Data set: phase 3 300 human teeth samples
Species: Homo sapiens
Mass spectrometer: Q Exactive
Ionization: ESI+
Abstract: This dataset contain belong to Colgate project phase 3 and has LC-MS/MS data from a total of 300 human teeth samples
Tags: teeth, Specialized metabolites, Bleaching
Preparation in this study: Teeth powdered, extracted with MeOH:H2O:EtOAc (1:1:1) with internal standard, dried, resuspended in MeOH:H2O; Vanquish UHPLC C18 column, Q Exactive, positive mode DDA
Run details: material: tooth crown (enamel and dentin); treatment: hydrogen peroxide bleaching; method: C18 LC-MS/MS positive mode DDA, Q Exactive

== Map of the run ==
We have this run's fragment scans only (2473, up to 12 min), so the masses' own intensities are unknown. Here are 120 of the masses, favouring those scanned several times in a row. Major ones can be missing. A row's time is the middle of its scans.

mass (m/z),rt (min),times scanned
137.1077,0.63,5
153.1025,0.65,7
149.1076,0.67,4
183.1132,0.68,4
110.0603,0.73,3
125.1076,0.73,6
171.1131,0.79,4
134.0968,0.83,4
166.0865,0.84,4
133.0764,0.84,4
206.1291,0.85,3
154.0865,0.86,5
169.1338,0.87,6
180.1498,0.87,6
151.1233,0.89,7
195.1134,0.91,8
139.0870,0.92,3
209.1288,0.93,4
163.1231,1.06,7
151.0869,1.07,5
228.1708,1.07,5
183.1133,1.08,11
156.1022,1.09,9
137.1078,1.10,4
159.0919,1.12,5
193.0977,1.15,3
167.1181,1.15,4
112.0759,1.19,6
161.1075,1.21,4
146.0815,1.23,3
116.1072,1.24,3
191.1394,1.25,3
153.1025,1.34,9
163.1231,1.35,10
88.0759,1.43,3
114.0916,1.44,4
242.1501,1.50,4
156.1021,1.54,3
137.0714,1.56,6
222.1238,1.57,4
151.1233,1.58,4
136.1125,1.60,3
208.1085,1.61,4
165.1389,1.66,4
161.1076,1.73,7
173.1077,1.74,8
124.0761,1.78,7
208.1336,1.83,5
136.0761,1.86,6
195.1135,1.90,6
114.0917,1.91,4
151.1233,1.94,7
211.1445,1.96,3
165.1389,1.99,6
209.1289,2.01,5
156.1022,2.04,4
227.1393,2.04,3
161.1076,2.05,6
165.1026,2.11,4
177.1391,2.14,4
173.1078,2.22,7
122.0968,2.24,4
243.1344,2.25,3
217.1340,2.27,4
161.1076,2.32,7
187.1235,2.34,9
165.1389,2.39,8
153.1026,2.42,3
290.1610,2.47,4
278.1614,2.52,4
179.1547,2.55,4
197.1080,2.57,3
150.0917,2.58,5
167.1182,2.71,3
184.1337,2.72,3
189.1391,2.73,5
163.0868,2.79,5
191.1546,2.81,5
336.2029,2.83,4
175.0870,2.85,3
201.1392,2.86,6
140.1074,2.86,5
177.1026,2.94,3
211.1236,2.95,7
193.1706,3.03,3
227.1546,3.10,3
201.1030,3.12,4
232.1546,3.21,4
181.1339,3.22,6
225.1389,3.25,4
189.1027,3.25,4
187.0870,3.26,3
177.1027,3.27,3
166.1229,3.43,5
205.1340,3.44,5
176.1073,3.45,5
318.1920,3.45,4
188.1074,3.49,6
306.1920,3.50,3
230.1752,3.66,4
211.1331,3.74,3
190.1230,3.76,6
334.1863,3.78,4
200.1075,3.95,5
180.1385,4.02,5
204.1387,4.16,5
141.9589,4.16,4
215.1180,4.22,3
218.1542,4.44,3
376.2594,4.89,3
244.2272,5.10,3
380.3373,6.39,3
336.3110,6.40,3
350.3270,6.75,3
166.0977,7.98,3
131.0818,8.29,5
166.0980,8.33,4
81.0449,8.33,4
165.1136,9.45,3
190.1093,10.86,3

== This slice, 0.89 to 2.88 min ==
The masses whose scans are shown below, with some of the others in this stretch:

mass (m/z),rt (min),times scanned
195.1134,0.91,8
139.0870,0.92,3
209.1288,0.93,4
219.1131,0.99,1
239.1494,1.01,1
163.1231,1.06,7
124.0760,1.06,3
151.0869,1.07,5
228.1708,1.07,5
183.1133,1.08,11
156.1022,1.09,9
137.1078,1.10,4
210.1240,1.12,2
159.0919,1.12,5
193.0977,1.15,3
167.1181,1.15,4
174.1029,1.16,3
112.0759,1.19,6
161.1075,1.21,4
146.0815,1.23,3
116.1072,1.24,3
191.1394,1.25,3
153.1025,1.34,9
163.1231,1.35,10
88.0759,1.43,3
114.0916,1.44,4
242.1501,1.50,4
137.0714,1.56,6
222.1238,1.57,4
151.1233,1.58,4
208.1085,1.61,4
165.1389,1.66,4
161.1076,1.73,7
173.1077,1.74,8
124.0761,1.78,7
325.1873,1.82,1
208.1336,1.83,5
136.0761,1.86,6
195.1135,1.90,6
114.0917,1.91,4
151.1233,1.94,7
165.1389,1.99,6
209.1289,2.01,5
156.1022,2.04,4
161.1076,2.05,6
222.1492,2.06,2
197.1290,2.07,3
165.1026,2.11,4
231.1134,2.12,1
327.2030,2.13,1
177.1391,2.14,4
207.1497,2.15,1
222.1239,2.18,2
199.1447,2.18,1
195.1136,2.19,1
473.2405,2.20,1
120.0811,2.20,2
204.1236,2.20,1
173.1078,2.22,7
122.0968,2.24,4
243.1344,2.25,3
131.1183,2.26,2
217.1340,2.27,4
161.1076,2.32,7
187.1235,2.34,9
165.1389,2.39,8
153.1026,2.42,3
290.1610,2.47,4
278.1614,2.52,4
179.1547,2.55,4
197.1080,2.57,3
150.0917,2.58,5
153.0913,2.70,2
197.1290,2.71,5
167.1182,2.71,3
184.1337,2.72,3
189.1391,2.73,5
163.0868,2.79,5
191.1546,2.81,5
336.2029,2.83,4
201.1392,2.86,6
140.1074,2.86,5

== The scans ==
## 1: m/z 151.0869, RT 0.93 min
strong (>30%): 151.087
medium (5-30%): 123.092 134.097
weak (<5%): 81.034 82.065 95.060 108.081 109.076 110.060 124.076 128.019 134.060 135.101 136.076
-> C8H11N2O+; most likely C8H10N2O as [M+H]+. No structure assigned. (p = 0.85).
Peaks: 81.034 C5H5O+ (loss of C3H6N2); 82.065 C5H8N+ (loss of C3H3NO); 95.060 C5H7N2+ (loss of C3H4O); 108.081 C7H10N+ (loss of HNCO); 109.076 C6H9N2+ (loss of C2H2O); 110.060 C6H8NO+ (loss of C2H3N); 123.092 C7H11N2+ (loss of CO); 124.076 C7H10NO+ (loss of HCN); 134.060 C8H8NO+ (loss of NH3); 151.087 C8H11N2O+ (precursor)

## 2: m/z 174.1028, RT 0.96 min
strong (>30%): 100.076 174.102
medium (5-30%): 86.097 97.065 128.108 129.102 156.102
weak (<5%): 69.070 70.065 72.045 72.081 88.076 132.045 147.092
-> Best ion formula, uncertain: C10H12N3+. Another ion of the same compound would help confirm this.

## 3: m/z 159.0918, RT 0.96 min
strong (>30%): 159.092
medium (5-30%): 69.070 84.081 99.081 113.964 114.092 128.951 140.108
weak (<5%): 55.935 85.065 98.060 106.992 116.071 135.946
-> Best ion formula, uncertain: C10H11N2+. This scan alone may not settle the call.

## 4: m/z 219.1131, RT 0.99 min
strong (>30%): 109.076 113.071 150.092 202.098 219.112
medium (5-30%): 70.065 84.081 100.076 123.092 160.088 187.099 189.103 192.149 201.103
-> Mass differences fit H2O to 201.103, CH2O to 189.103. Fragments with one fitting formula: 160.088 C9H10N3+, 150.092 C9H12NO+, 123.092 C7H11N2+, 113.071 C5H9N2O+, 109.076 C6H9N2+, 100.076 C5H10NO+, 84.081 C5H10N+, 70.065 C4H8N+. Commonly read as 84.081 (lysine or pipecolate immonium), 70.065 (proline immonium), though other structures fit.

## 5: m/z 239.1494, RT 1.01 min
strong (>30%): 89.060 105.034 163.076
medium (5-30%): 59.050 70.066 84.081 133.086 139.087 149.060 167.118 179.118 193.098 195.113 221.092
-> Fragments with one fitting formula: 167.118 C9H15N2O+, 139.087 C7H11N2O+, 133.086 C6H13O3+, 89.060 C4H9O2+, 84.081 C5H10N+, 70.066 C4H8N+, 59.050 C3H7O+. Commonly read as 133.086 (polyethylene glycol unit), 89.060 (polyethylene glycol unit), 70.066 (proline immonium), though other structures fit.

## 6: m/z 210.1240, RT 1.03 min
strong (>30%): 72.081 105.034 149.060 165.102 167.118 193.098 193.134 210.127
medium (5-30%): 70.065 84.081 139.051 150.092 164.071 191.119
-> The ion is C10H16N3O2+. (p = 0.91).
Peaks: 70.065 C4H8N+; 72.081 C4H10N+; 84.081 C5H10N+; 105.034 C7H5O+; 139.051 C6H7N2O2+ (loss of C4H9N); 149.060 C9H9O2+ (loss of CH7N3); 150.092 C9H12NO+ (loss of CH4N2O); 164.071 C9H10NO2+ (loss of CH6N2); 165.102 C9H13N2O+ (loss of CH3NO); 167.118 C9H15N2O+ (loss of HNCO); 193.098 C10H13N2O2+ (loss of NH3); 210.127 C10H16N3O2+ (precursor)

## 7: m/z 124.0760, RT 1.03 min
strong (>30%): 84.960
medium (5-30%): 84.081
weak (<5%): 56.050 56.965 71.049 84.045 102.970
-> The ion is C7H10NO+. This scan alone may not settle the call. Some main peaks are unassigned, so the spectrum may be mixed.

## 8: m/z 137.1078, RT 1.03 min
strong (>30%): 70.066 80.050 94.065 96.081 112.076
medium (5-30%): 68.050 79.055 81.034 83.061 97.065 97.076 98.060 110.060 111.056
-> Best ion formula, uncertain: C8H13N2+. (p = 0.82).
Peaks: 68.050 C4H6N+ (loss of C4H7N); 70.066 C4H8N+ (loss of C4H5N); 79.055 C6H7+ (loss of C2H6N2); 80.050 C5H6N+ (loss of C3H7N); 83.061 C4H7N2+ (loss of C4H6); 94.065 C6H8N+ (loss of C2H5N); 96.081 C6H10N+ (loss of C2H3N); 97.076 C5H9N2+ (loss of C3H4)

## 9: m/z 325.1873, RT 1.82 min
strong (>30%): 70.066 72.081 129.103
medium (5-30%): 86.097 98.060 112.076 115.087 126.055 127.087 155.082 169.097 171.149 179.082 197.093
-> C15H25N4O4+; most likely C15H24N4O4 as [M+H]+. No structure assigned. (p = 0.89).
Structure candidates for C15H24N4O4 [M+H]+, most likely first: 16% CC(NC(=O)C1CCCN1C=O)C(=O)NCC(=O)N1CCCC1 (in silico); 84% other
Peaks: 70.066 C4H8N+; 72.081 C4H10N+; 86.097 C5H12N+; 98.060 C5H8NO+; 112.076 C6H10NO+; 115.087 C5H11N2O+; 126.055 C6H8NO2+; 127.087 C6H11N2O+; 129.103 C6H13N2O+; 155.082 C7H11N2O2+; 169.097 C8H13N2O2+; 171.149 C9H19N2O+; 179.082 C9H11N2O2+; 197.093 C9H13N2O3+

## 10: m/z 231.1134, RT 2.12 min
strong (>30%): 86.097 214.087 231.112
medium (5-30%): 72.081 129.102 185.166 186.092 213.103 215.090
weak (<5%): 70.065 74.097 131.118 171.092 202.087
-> The ion is C13H15N2O2+. (p = 1.00).
Peaks: 70.065 C4H8N+; 72.081 C4H10N+; 186.092 C12H12NO+ (loss of CH3NO); 213.103 C13H13N2O+ (loss of H2O); 214.087 C13H12NO2+ (loss of NH3); 231.112 C13H15N2O2+ (precursor)

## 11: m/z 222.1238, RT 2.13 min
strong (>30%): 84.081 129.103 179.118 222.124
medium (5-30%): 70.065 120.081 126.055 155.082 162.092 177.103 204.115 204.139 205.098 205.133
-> C11H16N3O2+; most likely C11H15N3O2 as [M+H]+. No structure assigned. (p = 0.94).
Peaks: 70.065 C4H8N+; 84.081 C5H10N+; 120.081 C8H10N+; 126.055 C6H8NO2+ (loss of C5H8N2); 129.103 C6H13N2O+ (loss of C5H3NO); 155.082 C7H11N2O2+ (loss of C4H5N); 162.092 C10H12NO+ (loss of CH4N2O); 177.103 C10H13N2O+ (loss of CH3NO); 179.118 C10H15N2O+ (loss of HNCO); 204.115 C11H14N3O+ (loss of H2O); 205.098 C11H13N2O2+ (loss of NH3); 222.124 C11H16N3O2+ (precursor)

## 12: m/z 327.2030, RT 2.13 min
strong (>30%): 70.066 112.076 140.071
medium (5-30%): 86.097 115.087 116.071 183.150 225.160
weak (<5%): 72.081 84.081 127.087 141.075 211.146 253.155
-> C15H27N4O4+; most likely C15H26N4O4 as [M+H]+. No structure assigned. (p = 0.99).
Peaks: 70.066 C4H8N+; 72.081 C4H10N+; 84.081 C5H10N+; 86.097 C5H12N+; 112.076 C6H10NO+; 115.087 C5H11N2O+; 116.071 C5H10NO2+; 140.071 C7H10NO2+; 183.150 C10H19N2O+; 225.160 C12H21N2O2+

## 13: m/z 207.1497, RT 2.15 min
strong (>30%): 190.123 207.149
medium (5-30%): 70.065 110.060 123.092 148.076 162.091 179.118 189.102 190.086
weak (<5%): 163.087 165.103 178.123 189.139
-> The ion is C12H19N2O+. (p = 0.99).
Peaks: 70.065 C4H8N+; 110.060 C6H8NO+ (loss of C6H11N); 123.092 C7H11N2+ (loss of C5H8O); 148.076 C9H10NO+ (loss of C3H9N); 162.091 C10H12NO+ (loss of C2H7N); 163.087 C9H11N2O+ (loss of C3H8); 165.103 C9H13N2O+ (loss of C3H6); 178.123 C11H16NO+ (loss of CH3N); 179.118 C10H15N2O+ (loss of C2H4); 189.139 C12H17N2+ (loss of H2O); 190.123 C12H16NO+ (loss of NH3); 207.149 C12H19N2O+ (precursor)

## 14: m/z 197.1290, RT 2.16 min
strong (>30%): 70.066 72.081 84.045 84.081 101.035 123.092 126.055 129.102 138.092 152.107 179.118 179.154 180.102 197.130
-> Best ion formula, uncertain: C10H17N2O2+. (p = 0.52).
Peaks: 70.066 C4H8N+; 72.081 C4H10N+; 84.045 C4H6NO+; 84.081 C5H10N+; 101.035 C3H5N2O2+ (loss of C7H12); 123.092 C7H11N2+ (loss of C3H6O2); 126.055 C6H8NO2+ (loss of C4H9N); 129.102 C6H13N2O+ (loss of C4H4O); 138.092 C8H12NO+ (loss of C2H5NO); 152.107 C9H14NO+ (loss of CH3NO); 179.118 C10H15N2O+ (loss of H2O); 180.102 C10H14NO2+ (loss of NH3); 197.130 C10H17N2O2+ (precursor)

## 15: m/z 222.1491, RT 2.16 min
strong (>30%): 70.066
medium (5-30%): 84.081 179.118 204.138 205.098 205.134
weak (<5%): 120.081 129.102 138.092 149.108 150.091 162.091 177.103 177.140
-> The ion is C13H20NO2+. (p = 0.99).
Peaks: 70.066 C4H8N+; 84.081 C5H10N+; 204.138 C13H18NO+ (loss of H2O)

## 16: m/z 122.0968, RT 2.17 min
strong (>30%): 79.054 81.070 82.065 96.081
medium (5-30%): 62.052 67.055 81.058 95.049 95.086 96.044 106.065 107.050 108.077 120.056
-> The ion is C8H12N+. (p = 0.95).
Peaks: 67.055 C5H7+ (loss of C3H5N); 79.054 C6H7+ (loss of C2H5N); 81.070 C6H9+ (loss of C2H3N); 82.065 C5H8N+ (loss of C3H4); 95.086 C7H11+ (loss of HCN); 96.081 C6H10N+ (loss of C2H2); 106.065 C7H8N+ (loss of CH4)

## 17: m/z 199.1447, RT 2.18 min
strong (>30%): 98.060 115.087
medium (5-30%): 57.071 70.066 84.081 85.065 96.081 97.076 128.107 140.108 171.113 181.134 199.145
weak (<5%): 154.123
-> The ion is C10H19N2O2+. (p = 0.98).
Peaks: 57.071 C4H9+; 70.066 C4H8N+; 84.081 C5H10N+; 85.065 C5H9O+; 96.081 C6H10N+; 97.076 C5H9N2+; 98.060 C5H8NO+; 115.087 C5H11N2O+ (loss of C5H8O); 128.107 C7H14NO+ (loss of C3H5NO); 140.108 C8H14NO+ (loss of C2H5NO); 154.123 C9H16NO+ (loss of CH3NO); 171.113 C8H15N2O2+ (loss of C2H4); 181.134 C10H17N2O+ (loss of H2O); 199.145 C10H19N2O2+ (precursor)

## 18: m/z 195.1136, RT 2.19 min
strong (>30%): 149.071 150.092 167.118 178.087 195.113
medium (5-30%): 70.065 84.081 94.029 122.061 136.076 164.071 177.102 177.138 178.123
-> The ion is C10H15N2O2+. (p = 0.92).
Peaks: 70.065 C4H8N+; 84.081 C5H10N+; 94.029 C5H4NO+; 122.061 C7H8NO+ (loss of C3H7NO); 136.076 C8H10NO+ (loss of C2H5NO); 149.071 C8H9N2O+ (loss of C2H6O); 150.092 C9H12NO+ (loss of CH3NO); 164.071 C9H10NO2+ (loss of CH5N); 167.118 C9H15N2O+ (loss of CO); 177.102 C10H13N2O+ (loss of H2O); 178.087 C10H12NO2+ (loss of NH3); 195.113 C10H15N2O2+ (precursor)

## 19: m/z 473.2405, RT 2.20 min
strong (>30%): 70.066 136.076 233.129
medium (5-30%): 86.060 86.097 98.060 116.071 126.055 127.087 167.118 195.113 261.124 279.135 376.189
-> C24H33N4O6+; most likely C24H32N4O6 as [M+H]+. No structure assigned. (p = 1.00).
Structure candidates for C24H32N4O6 [M+H]+, most likely first: 13% O=C(O)C1CCCN1C(=O)C(Cc1ccc(O)cc1)NC(=O)C1CCCN1C(=O)C1CCCN1 (in silico); 87% other
Peaks: 70.066 C4H8N+; 86.060 C4H8NO+; 86.097 C5H12N+; 98.060 C5H8NO+; 116.071 C5H10NO2+; 126.055 C6H8NO2+; 127.087 C6H11N2O+; 136.076 C8H10NO+; 167.118 C9H15N2O+; 195.113 C10H15N2O2+; 233.129 C13H17N2O2+; 261.124 C14H17N2O3+; 279.135 C14H19N2O4+; 376.189 C19H26N3O5+ (loss of C5H7NO)

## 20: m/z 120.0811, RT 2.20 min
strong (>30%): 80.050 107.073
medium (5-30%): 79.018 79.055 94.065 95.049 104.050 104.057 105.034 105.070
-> Best ion formula, uncertain: C8H10N+. This scan alone may not settle the call. (p = 0.79).
Peaks: 79.055 C6H7+ (loss of C2H3N); 80.050 C5H6N+ (loss of C3H4); 94.065 C6H8N+ (loss of C2H2); 104.050 C7H6N+ (loss of CH4); 107.073 C7H9N+•

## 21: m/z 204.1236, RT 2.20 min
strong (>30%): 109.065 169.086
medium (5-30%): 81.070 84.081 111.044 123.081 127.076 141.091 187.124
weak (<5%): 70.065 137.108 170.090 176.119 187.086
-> C9H18NO4+; most likely C9H14O4 as [M+NH4]+. No structure assigned. (p = 0.96).
Structure candidates for C9H14O4 [M+NH4]+, most likely first: 6% 3-(2,2-dimethyl-5-oxooxolan-3-yl)propanoic acid, CC1(C)OC(=O)CC1CCC(=O)O; 4% 3-hydroxy-5,5-dimethyl-3-(2-oxopropyl)oxolan-2-one, CC(=O)CC1(O)CC(C)(C)OC1=O; 90% other
Peaks: 81.070 C6H9+; 109.065 C7H9O+; 111.044 C6H7O2+; 123.081 C8H11O+; 127.076 C7H11O2+ (loss of C2H7NO2); 141.091 C8H13O2+ (loss of CH5NO2); 169.086 C9H13O3+ (loss of H2O + NH3)

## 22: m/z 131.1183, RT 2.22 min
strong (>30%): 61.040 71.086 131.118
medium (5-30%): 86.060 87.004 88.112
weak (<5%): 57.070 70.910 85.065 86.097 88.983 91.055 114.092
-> C6H15N2O+; most likely C6H14N2O as [M+H]+. No structure assigned. (p = 0.96).
Peaks: 57.070 C4H9+ (loss of C2H6N2O); 71.086 C5H11+ (loss of CH4N2O); 85.065 C5H9O+ (loss of CH6N2); 86.060 C4H8NO+ (loss of C2H7N); 86.097 C5H12N+ (loss of CH3NO); 88.112 C5H14N+ (loss of HNCO); 114.092 C6H12NO+ (loss of NH3); 131.118 C6H15N2O+ (precursor)

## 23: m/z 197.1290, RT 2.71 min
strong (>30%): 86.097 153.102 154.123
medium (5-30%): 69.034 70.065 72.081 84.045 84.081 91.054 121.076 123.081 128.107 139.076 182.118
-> Best ion formula, uncertain: C10H17N2O2+. (p = 0.75).
Peaks: 69.034 C4H5O+; 70.065 C4H8N+; 72.081 C4H10N+; 84.045 C4H6NO+; 84.081 C5H10N+; 86.097 C5H12N+; 91.054 C7H7+; 121.076 C7H9N2+ (loss of C3H8O2); 123.081 C8H11O+ (loss of C2H6N2O); 128.107 C7H14NO+ (loss of C3H3NO); 139.076 C8H11O2+ (loss of C2H6N2); 153.102 C8H13N2O+ (loss of C2H4O); 154.123 C9H16NO+ (loss of HNCO)

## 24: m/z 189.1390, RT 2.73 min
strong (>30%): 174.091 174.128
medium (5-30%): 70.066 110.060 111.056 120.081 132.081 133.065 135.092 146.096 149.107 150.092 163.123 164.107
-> Best ion formula, uncertain: C12H17N2+.

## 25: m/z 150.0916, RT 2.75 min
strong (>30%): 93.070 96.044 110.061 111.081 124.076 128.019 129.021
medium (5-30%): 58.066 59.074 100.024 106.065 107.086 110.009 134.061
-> The ion is C9H12NO+. (p = 0.93).
Peaks: 58.066 C3H8N+ (loss of C6H4O); 93.070 C7H9+ (loss of C2H3NO); 96.044 C5H6NO+ (loss of C4H6); 106.065 C7H8N+ (loss of C2H4O); 107.086 C8H11+ (loss of HNCO); 110.061 C6H8NO+ (loss of C3H4); 111.081 C7H11O+ (loss of C2HN); 124.076 C7H10NO+ (loss of C2H2); 134.061 C8H8NO+ (loss of CH4)

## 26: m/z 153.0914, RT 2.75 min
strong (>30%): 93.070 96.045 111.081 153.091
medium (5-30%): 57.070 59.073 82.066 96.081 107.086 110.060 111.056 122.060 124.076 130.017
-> The ion is C9H13O2+.

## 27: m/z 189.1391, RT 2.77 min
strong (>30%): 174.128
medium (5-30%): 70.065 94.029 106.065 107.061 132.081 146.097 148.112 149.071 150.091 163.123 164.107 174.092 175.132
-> Best ion formula, uncertain: C12H17N2+.

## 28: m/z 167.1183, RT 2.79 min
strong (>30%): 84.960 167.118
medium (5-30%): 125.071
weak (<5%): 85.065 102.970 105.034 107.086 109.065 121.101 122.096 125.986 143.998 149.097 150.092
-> The ion is C9H15N2O+.

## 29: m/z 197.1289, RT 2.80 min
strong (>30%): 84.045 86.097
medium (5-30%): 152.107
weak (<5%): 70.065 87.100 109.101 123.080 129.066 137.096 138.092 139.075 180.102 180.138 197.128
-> The ion is C10H17N2O2+. (p = 0.93). Class: Carboxylic acids and derivatives.
Structure candidates, most likely first: 6% N-(2-hydroxy-3-methylbutyl)-5-oxopyrrolidine-2-carboxamide, CC(C)C(O)CNC(=O)C1CCC(=O)N1 as [M+H-H2O]+; 6% Fasoracetam, O=C1CCC(C(=O)N2CCCCC2)N1 as [M+H]+; 3% N-(3-hydroxypentyl)-5-oxopyrrolidine-2-carboxamide, CCC(O)CCNC(=O)C1CCC(=O)N1 as [M+H-H2O]+; 85% other
Peaks: 70.065 C4H8N+; 84.045 C4H6NO+; 86.097 C5H12N+; 152.107 C9H14NO+ (loss of CH3NO); 197.128 C10H17N2O2+ (precursor)

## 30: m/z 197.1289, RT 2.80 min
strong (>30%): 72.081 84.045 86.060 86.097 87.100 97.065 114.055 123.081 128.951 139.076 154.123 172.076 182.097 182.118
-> Best ion formula, uncertain: C10H17N2O2+. (p = 0.88).
Peaks: 72.081 C4H10N+; 84.045 C4H6NO+; 86.060 C4H8NO+; 86.097 C5H12N+; 97.065 C6H9O+; 114.055 C5H8NO2+ (loss of C5H9N); 123.081 C8H11O+ (loss of C2H6N2O); 139.076 C8H11O2+ (loss of C2H6N2); 154.123 C9H16NO+ (loss of HNCO)

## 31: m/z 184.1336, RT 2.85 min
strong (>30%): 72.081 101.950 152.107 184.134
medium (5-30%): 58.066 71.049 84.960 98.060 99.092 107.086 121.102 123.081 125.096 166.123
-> The ion is C10H18NO2+. (p = 1.00).
Peaks: 58.066 C3H8N+; 71.049 C4H7O+; 72.081 C4H10N+; 98.060 C5H8NO+ (loss of C5H10O); 107.086 C8H11+ (loss of C2H7NO2); 121.102 C9H13+ (loss of CH5NO2); 123.081 C8H11O+ (loss of C2H7NO); 125.096 C8H13O+ (loss of C2H5NO); 152.107 C9H14NO+ (loss of CH4O); 166.123 C10H16NO+ (loss of H2O); 184.134 C10H18NO2+ (precursor)

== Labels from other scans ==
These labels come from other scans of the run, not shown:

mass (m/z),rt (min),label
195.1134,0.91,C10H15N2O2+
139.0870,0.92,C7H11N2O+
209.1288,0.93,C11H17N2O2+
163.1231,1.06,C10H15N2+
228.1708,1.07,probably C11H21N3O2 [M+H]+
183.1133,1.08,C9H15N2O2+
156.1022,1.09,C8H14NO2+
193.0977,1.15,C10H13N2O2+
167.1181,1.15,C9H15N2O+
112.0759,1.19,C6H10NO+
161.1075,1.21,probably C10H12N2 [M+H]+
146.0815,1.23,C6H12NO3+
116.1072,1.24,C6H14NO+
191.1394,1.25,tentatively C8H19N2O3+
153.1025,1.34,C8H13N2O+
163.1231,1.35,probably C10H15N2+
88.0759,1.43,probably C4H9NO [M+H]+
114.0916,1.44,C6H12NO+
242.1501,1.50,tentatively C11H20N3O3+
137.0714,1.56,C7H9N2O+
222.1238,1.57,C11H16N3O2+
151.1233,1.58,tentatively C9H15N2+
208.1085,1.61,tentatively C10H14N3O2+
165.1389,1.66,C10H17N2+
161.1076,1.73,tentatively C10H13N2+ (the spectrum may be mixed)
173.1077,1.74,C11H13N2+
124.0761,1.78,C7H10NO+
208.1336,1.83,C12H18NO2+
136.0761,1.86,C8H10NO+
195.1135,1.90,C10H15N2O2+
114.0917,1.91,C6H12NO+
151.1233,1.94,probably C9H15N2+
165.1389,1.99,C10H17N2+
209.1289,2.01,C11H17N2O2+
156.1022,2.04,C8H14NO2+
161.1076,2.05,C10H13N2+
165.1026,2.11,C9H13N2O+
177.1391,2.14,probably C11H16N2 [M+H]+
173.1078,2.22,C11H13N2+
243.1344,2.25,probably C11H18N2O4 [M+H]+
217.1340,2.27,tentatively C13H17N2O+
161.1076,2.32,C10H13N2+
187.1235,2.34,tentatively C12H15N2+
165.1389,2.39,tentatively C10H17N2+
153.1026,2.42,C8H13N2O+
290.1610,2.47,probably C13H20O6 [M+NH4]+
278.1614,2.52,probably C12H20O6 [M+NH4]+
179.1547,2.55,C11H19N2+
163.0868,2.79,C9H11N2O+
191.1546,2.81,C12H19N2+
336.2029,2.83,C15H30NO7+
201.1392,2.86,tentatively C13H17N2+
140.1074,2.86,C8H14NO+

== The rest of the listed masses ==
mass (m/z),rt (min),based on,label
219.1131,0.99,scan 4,no label
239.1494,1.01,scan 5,no label
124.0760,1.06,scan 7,probably C7H10NO+ (the spectrum may be mixed)
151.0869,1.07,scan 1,probably C8H10N2O [M+H]+
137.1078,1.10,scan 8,tentatively C8H13N2+
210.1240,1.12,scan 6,C10H16N3O2+
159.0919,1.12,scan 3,tentatively C10H11N2+
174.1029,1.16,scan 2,tentatively C10H12N3+
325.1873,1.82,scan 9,probably C15H24N4O4 [M+H]+
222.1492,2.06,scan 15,C13H20NO2+
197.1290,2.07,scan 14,tentatively C10H17N2O2+
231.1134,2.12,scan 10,C13H15N2O2+
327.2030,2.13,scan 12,probably C15H26N4O4 [M+H]+
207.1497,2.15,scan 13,C12H19N2O+
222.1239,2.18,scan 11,probably C11H15N3O2 [M+H]+
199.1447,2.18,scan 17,C10H19N2O2+
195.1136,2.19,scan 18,C10H15N2O2+
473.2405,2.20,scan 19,probably C24H32N4O6 [M+H]+
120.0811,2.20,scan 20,tentatively C8H10N+
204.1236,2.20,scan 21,probably C9H14O4 [M+NH4]+
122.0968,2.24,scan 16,C8H12N+
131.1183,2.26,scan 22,probably C6H14N2O [M+H]+
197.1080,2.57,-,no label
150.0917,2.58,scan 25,C9H12NO+
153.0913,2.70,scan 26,probably C9H13O2+
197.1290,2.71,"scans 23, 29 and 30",tentatively C10H17N2O2+
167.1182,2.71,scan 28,probably C9H15N2O+
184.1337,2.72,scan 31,C10H18NO2+
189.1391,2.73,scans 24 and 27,tentatively C12H17N2+